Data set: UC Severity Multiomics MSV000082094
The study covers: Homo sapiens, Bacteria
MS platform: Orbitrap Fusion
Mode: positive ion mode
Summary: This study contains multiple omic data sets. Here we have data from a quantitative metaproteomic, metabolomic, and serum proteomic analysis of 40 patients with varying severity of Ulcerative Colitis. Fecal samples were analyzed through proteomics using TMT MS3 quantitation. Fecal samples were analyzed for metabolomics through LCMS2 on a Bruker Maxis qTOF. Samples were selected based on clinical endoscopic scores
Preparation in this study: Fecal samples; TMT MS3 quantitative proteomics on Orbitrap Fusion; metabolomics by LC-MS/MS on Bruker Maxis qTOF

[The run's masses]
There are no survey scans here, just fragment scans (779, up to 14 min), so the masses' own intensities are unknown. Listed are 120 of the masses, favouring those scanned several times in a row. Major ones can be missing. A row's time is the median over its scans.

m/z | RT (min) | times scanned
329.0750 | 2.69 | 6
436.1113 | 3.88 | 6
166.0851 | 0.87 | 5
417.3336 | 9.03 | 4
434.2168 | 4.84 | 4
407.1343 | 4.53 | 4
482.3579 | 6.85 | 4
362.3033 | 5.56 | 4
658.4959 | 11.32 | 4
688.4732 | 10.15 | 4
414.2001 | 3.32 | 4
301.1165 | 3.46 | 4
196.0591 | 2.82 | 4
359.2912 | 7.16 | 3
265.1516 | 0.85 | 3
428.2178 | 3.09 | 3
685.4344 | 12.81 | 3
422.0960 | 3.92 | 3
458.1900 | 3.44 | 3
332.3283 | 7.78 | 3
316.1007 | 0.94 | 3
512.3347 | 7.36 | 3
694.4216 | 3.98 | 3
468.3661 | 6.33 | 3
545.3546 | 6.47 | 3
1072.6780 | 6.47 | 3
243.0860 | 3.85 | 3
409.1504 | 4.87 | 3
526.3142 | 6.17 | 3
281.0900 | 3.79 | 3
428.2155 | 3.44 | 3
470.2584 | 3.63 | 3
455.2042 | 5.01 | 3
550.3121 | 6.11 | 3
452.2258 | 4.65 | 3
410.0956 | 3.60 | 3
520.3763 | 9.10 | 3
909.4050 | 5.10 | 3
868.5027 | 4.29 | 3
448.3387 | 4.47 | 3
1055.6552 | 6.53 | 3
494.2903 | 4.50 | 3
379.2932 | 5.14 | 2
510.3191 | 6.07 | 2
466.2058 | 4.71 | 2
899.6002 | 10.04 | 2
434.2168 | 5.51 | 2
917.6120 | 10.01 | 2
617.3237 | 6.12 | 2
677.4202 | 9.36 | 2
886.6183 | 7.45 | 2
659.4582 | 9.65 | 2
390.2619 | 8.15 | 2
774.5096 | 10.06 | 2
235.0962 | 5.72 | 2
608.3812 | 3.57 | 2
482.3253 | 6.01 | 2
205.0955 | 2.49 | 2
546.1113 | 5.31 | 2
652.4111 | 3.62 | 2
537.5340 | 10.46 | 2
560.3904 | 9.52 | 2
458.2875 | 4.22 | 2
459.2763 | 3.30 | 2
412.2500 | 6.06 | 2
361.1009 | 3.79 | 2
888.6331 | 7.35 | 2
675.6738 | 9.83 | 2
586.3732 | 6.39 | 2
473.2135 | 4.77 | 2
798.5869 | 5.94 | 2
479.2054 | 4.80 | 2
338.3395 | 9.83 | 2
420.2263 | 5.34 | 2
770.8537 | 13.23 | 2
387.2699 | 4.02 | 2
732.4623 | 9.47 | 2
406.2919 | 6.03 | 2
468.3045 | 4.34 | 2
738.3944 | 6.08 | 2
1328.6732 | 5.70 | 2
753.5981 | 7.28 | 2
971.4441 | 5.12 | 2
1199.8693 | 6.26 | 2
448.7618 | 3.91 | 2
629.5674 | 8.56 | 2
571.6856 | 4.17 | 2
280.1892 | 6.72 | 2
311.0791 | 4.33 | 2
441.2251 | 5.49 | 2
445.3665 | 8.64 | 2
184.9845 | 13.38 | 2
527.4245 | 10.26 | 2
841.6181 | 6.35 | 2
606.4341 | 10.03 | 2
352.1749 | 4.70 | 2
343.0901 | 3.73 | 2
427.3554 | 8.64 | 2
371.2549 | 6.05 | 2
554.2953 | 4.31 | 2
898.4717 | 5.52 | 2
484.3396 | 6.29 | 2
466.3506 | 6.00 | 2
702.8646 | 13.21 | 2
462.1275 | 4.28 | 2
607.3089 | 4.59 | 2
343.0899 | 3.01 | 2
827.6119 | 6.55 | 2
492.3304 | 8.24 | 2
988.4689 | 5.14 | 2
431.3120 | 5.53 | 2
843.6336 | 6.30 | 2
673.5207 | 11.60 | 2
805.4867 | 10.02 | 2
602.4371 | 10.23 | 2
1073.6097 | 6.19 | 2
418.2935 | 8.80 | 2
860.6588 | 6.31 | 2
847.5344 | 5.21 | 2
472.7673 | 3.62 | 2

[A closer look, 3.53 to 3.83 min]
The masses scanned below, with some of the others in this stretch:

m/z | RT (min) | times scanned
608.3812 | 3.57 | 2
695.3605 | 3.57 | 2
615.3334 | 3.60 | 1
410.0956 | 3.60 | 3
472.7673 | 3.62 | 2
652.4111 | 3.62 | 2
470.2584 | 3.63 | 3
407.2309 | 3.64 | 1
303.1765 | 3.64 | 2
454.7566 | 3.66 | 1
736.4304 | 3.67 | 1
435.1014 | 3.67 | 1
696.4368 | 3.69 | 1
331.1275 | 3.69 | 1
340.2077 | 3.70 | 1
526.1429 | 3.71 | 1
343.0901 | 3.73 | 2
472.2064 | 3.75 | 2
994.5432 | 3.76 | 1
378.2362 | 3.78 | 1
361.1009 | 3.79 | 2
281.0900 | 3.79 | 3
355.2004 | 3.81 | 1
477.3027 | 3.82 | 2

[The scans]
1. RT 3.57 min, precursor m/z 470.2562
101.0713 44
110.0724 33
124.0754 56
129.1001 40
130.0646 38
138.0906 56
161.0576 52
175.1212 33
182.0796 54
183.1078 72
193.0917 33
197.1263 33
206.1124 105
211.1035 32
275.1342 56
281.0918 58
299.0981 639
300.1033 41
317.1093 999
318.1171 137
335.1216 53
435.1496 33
Best ion formula, uncertain: C21H36N5O7+. A better scan would help confirm this.

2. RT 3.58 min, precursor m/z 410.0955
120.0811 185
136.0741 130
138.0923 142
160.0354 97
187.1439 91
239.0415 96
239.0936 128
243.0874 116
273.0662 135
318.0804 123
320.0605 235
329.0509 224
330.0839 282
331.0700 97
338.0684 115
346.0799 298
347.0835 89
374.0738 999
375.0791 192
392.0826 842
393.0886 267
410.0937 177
Fragment formulas: 374.0738 C20H12N3O5+, 346.0799 C19H12N3O4+, 330.0839 C19H12N3O3+, 273.0662 C17H9N2O2+, 136.0741 C8H10NO+, 120.0811 C8H10N+. C20H16N3O7+; most likely C20H15N3O7 as [M+H]+. No structure assigned.

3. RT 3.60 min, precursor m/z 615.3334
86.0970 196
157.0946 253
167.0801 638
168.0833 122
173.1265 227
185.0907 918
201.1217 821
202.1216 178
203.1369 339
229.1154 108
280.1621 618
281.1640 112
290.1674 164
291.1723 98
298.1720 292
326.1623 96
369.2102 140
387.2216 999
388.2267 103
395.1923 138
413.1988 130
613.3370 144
Peaks explained: 298.1720 C9H24N5O6+, 202.1216 C13H16NO+, 201.1217 C9H17N2O3+, 185.0907 C8H13N2O3+, 167.0801 C8H11N2O2+, 86.0970 C5H12N+. C27H47N6O10+; most likely C27H46N6O10 as [M+H]+. No structure assigned. Class: Polypeptides.

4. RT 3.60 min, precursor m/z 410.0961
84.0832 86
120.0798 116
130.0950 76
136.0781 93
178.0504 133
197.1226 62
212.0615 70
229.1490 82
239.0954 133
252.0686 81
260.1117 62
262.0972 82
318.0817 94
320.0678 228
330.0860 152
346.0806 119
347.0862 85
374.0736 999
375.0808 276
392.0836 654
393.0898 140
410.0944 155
Precursor loses 2 H2O to 374.0736, CH2O2 + H2O to 346.0806. Peaks explained: 392.0836 C20H14N3O6+, 374.0736 C20H12N3O5+. Best ion formula, uncertain: C20H16N3O7+.

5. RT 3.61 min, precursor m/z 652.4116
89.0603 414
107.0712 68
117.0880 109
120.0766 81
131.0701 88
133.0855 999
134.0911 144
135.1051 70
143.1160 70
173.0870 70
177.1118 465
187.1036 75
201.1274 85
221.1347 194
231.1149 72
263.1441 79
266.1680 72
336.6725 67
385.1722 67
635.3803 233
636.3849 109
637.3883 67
Assigned ions: 635.3803 C28H59O15+, 201.1274 C14H17O+, 177.1118 C8H17O4+, 133.0855 C6H13O3+, 131.0701 C6H11O3+, 89.0603 C4H9O2+. [M+NH4]+ of C28H58O15, probably HO-PEG14-OH, OCCOCCOCCOCCOCCOCCOCCOCCOCCOCCOCCOCCOCCOCCO. Class: Organooxygen compounds.
Ranked candidates for C28H58O15 [M+NH4]+:
  HO-PEG14-OH, OCCOCCOCCOCCOCCOCCOCCOCCOCCOCCOCCOCCOCCOCCO (0.81)
  other (0.19)

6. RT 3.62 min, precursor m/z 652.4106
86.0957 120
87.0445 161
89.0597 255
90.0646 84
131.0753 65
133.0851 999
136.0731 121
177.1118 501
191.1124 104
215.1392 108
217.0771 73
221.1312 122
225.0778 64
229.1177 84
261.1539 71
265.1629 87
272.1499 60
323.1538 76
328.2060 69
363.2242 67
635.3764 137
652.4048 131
Assigned ions: 265.1629 C12H25O6+, 221.1312 C17H17+, 177.1118 C8H17O4+, 133.0851 C6H13O3+, 89.0597 C4H9O2+, 87.0445 C4H7O2+. Tentatively HO-PEG14-OH, OCCOCCOCCOCCOCCOCCOCCOCCOCCOCCOCCOCCOCCOCCO (C28H58O15, [M+NH4]+). Class: Organooxygen compounds.
Ranked candidates for C28H58O15 [M+NH4]+:
  HO-PEG14-OH, OCCOCCOCCOCCOCCOCCOCCOCCOCCOCCOCCOCCOCCOCCO (0.63)
  other (0.37)

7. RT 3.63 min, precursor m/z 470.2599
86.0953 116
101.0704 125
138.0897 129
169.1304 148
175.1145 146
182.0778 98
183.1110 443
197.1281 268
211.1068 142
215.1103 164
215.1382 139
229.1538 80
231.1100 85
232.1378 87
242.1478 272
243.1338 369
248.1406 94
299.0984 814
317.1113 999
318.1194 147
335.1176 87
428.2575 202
Best ion formula, uncertain: C21H36N5O7+. A better scan would help confirm this.

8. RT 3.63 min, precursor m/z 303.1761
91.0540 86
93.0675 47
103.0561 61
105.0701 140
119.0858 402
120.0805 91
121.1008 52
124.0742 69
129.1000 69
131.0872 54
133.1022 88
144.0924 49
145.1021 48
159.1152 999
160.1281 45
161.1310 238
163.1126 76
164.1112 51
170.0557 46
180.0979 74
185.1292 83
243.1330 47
Best ion formula, uncertain: C15H27O6+. A better scan would help confirm this.

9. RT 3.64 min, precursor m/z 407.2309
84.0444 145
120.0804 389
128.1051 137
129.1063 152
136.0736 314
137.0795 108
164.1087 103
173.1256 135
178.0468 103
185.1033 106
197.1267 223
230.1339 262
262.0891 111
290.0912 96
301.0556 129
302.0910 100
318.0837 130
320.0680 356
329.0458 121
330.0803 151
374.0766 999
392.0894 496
Low-mass fragments fit 120.0804 C8H10N+, 84.0444 C4H6NO+. Often a marker: 120.0804 (phenylalanine immonium); isomers are possible.

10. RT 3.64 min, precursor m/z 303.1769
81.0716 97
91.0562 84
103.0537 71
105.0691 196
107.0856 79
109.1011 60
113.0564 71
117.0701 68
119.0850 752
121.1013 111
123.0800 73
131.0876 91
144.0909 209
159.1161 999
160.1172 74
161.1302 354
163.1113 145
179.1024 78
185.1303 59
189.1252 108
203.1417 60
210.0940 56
Fragment formulas: 189.1252 C13H17O+, 163.1113 C11H15O+, 159.1161 C12H15+, 121.1013 C9H13+, 119.0850 C9H11+, 105.0691 C8H9+. Best ion formula, uncertain: C15H27O6+.

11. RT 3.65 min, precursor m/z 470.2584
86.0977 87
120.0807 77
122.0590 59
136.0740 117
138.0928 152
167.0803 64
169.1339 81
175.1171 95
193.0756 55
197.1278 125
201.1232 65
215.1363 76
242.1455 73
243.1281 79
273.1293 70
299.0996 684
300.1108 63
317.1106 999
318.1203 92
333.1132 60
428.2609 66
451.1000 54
Best ion formula, uncertain: C21H36N5O7+. A better scan would help confirm this.

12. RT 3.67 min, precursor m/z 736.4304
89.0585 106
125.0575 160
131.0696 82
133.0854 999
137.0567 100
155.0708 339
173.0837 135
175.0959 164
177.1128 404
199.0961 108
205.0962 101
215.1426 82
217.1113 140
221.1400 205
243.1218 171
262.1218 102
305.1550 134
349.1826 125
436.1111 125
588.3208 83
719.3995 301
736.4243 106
Assigned product ions: 719.3995 C32H63O17+, 349.1826 C16H29O8+, 243.1218 C12H19O5+, 175.0959 C8H15O4+, 155.0708 C8H11O3+, 133.0854 C6H13O3+. Best ion formula, uncertain: C32H66NO17+.

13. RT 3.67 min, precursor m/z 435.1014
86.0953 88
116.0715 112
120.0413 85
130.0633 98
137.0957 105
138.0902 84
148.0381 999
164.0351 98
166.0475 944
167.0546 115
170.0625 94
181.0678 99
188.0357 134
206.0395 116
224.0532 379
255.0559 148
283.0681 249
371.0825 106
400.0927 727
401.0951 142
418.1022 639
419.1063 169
Best ion formula, uncertain: C19H19N2O10+. A better scan would help confirm this.

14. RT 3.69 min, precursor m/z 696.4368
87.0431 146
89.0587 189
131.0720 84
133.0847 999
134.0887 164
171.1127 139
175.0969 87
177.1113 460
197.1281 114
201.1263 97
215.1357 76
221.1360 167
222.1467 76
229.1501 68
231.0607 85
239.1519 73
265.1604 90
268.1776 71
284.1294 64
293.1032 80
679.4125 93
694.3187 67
Fragment formulas: 177.1113 C8H17O4+, 133.0847 C6H13O3+, 89.0587 C4H9O2+. [M+NH4]+ of C30H62O16; a weak lead is HO-PEG15-OH, OCCOCCOCCOCCOCCOCCOCCOCCOCCOCCOCCOCCOCCOCCOCCO or something close to it.
Ranked candidates for C30H62O16 [M+NH4]+:
  HO-PEG15-OH, OCCOCCOCCOCCOCCOCCOCCOCCOCCOCCOCCOCCOCCOCCOCCO (0.47)
  other (0.53)

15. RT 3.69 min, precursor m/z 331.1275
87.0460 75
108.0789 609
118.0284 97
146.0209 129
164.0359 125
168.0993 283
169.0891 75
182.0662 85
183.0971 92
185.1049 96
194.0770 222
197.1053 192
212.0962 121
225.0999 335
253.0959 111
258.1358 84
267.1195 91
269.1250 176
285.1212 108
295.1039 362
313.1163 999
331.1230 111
Fragment formulas: 313.1163 C17H17N2O4+, 225.0999 C14H13N2O+. C17H19N2O5+; most likely C17H18N2O5 as [M+H]+. No structure assigned.

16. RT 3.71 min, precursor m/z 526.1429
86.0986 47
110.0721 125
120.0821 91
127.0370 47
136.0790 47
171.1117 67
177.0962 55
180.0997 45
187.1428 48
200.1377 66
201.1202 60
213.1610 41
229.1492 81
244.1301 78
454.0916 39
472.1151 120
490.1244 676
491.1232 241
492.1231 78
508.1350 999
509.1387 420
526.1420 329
Assigned product ions: 508.1350 C24H17F3N7O3+, 492.1231 C23H16F2N7O4+, 491.1232 C24H17F2N6O4+, 490.1244 C24H15F3N7O2+, 120.0821 C5H11FNO+. Precursor ion composition C24H19F3N7O4+; no structure assigned.

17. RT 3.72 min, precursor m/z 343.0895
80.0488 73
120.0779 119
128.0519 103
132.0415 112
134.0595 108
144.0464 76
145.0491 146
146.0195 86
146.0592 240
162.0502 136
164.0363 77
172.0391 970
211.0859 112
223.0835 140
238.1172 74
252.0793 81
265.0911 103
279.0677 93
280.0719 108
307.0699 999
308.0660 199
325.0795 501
Precursor loses H2O to 325.0795, 2 H2O to 307.0699. Assigned ions: 325.0795 C17H13N2O5+, 307.0699 C17H11N2O4+, 172.0391 C10H6NO2+. Tentatively O=C1c2ccccc2C(=O)N1C(CO)C(O)c1ccc([N+](=O)[O-])cc1 (C17H14N2O6, [M+H]+).
Ranked candidates for C17H14N2O6 [M+H]+:
  O=C1c2ccccc2C(=O)N1C(CO)C(O)c1ccc([N+](=O)[O-])cc1 (0.56)
  other (0.44)

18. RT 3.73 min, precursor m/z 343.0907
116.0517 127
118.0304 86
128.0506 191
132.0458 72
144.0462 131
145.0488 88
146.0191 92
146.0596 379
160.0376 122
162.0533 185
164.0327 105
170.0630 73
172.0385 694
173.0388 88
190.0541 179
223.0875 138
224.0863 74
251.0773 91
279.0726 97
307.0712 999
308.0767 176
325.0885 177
Precursor loses 2 H2O to 307.0712. C17H15N2O6+; most likely C17H14N2O6 as [M+H]+. No structure assigned. A better scan would help confirm this.

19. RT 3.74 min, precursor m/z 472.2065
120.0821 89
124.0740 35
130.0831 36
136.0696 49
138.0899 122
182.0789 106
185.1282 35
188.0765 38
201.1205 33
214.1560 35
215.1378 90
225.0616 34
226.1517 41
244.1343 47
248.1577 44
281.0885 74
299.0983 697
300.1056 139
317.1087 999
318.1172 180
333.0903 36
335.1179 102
Peaks explained: 300.1056 C13H18NO7+, 215.1378 C10H19N2O3+, 138.0899 C8H12NO+. Best ion formula, uncertain: C24H30N3O7+.

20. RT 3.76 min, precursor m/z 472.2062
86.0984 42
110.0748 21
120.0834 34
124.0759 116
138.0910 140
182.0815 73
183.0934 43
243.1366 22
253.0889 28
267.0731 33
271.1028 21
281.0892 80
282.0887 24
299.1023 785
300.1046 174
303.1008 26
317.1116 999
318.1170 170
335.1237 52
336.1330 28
Best ion formula, uncertain: C24H30N3O7+.

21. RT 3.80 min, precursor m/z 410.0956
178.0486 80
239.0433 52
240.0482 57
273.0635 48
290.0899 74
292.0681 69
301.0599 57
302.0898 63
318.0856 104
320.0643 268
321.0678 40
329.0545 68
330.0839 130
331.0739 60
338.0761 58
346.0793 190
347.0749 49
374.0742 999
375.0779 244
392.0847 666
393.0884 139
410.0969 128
Peaks explained: 392.0847 C20H14N3O6+, 374.0742 C20H12N3O5+, 320.0643 C17H10N3O4+. C20H16N3O7+; most likely C20H15N3O7 as [M+H]+. No structure assigned.

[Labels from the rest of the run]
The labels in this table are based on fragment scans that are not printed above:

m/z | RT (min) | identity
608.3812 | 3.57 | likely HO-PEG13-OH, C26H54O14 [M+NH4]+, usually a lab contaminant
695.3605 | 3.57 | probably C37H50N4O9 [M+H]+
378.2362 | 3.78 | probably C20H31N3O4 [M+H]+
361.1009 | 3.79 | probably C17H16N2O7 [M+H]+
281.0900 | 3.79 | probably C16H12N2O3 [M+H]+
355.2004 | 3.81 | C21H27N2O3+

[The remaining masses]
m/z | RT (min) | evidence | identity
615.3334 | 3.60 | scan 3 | probably C27H46N6O10 [M+H]+
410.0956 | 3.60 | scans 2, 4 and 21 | probably C20H15N3O7 [M+H]+
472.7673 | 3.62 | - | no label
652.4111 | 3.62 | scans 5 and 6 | likely HO-PEG14-OH, C28H58O15 [M+NH4]+, usually a lab contaminant
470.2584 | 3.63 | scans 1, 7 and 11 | tentatively C21H36N5O7+
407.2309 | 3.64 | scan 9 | no label
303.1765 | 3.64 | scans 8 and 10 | tentatively C15H27O6+
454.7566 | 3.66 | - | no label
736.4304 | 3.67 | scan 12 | tentatively C32H66NO17+
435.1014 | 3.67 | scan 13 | tentatively C19H19N2O10+
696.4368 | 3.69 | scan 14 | tentatively HO-PEG15-OH or an isomer, C30H62O16 [M+NH4]+, usually a lab contaminant
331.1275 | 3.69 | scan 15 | probably C17H18N2O5 [M+H]+
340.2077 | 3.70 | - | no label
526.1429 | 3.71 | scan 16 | C24H19F3N7O4+
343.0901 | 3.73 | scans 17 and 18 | tentatively O=C1c2ccccc2C(=O)N1C(CO)C(O)c1ccc([N+](=O)[O-])cc1, C17H14N2O6 [M+H]+
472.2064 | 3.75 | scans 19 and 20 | tentatively C24H30N3O7+
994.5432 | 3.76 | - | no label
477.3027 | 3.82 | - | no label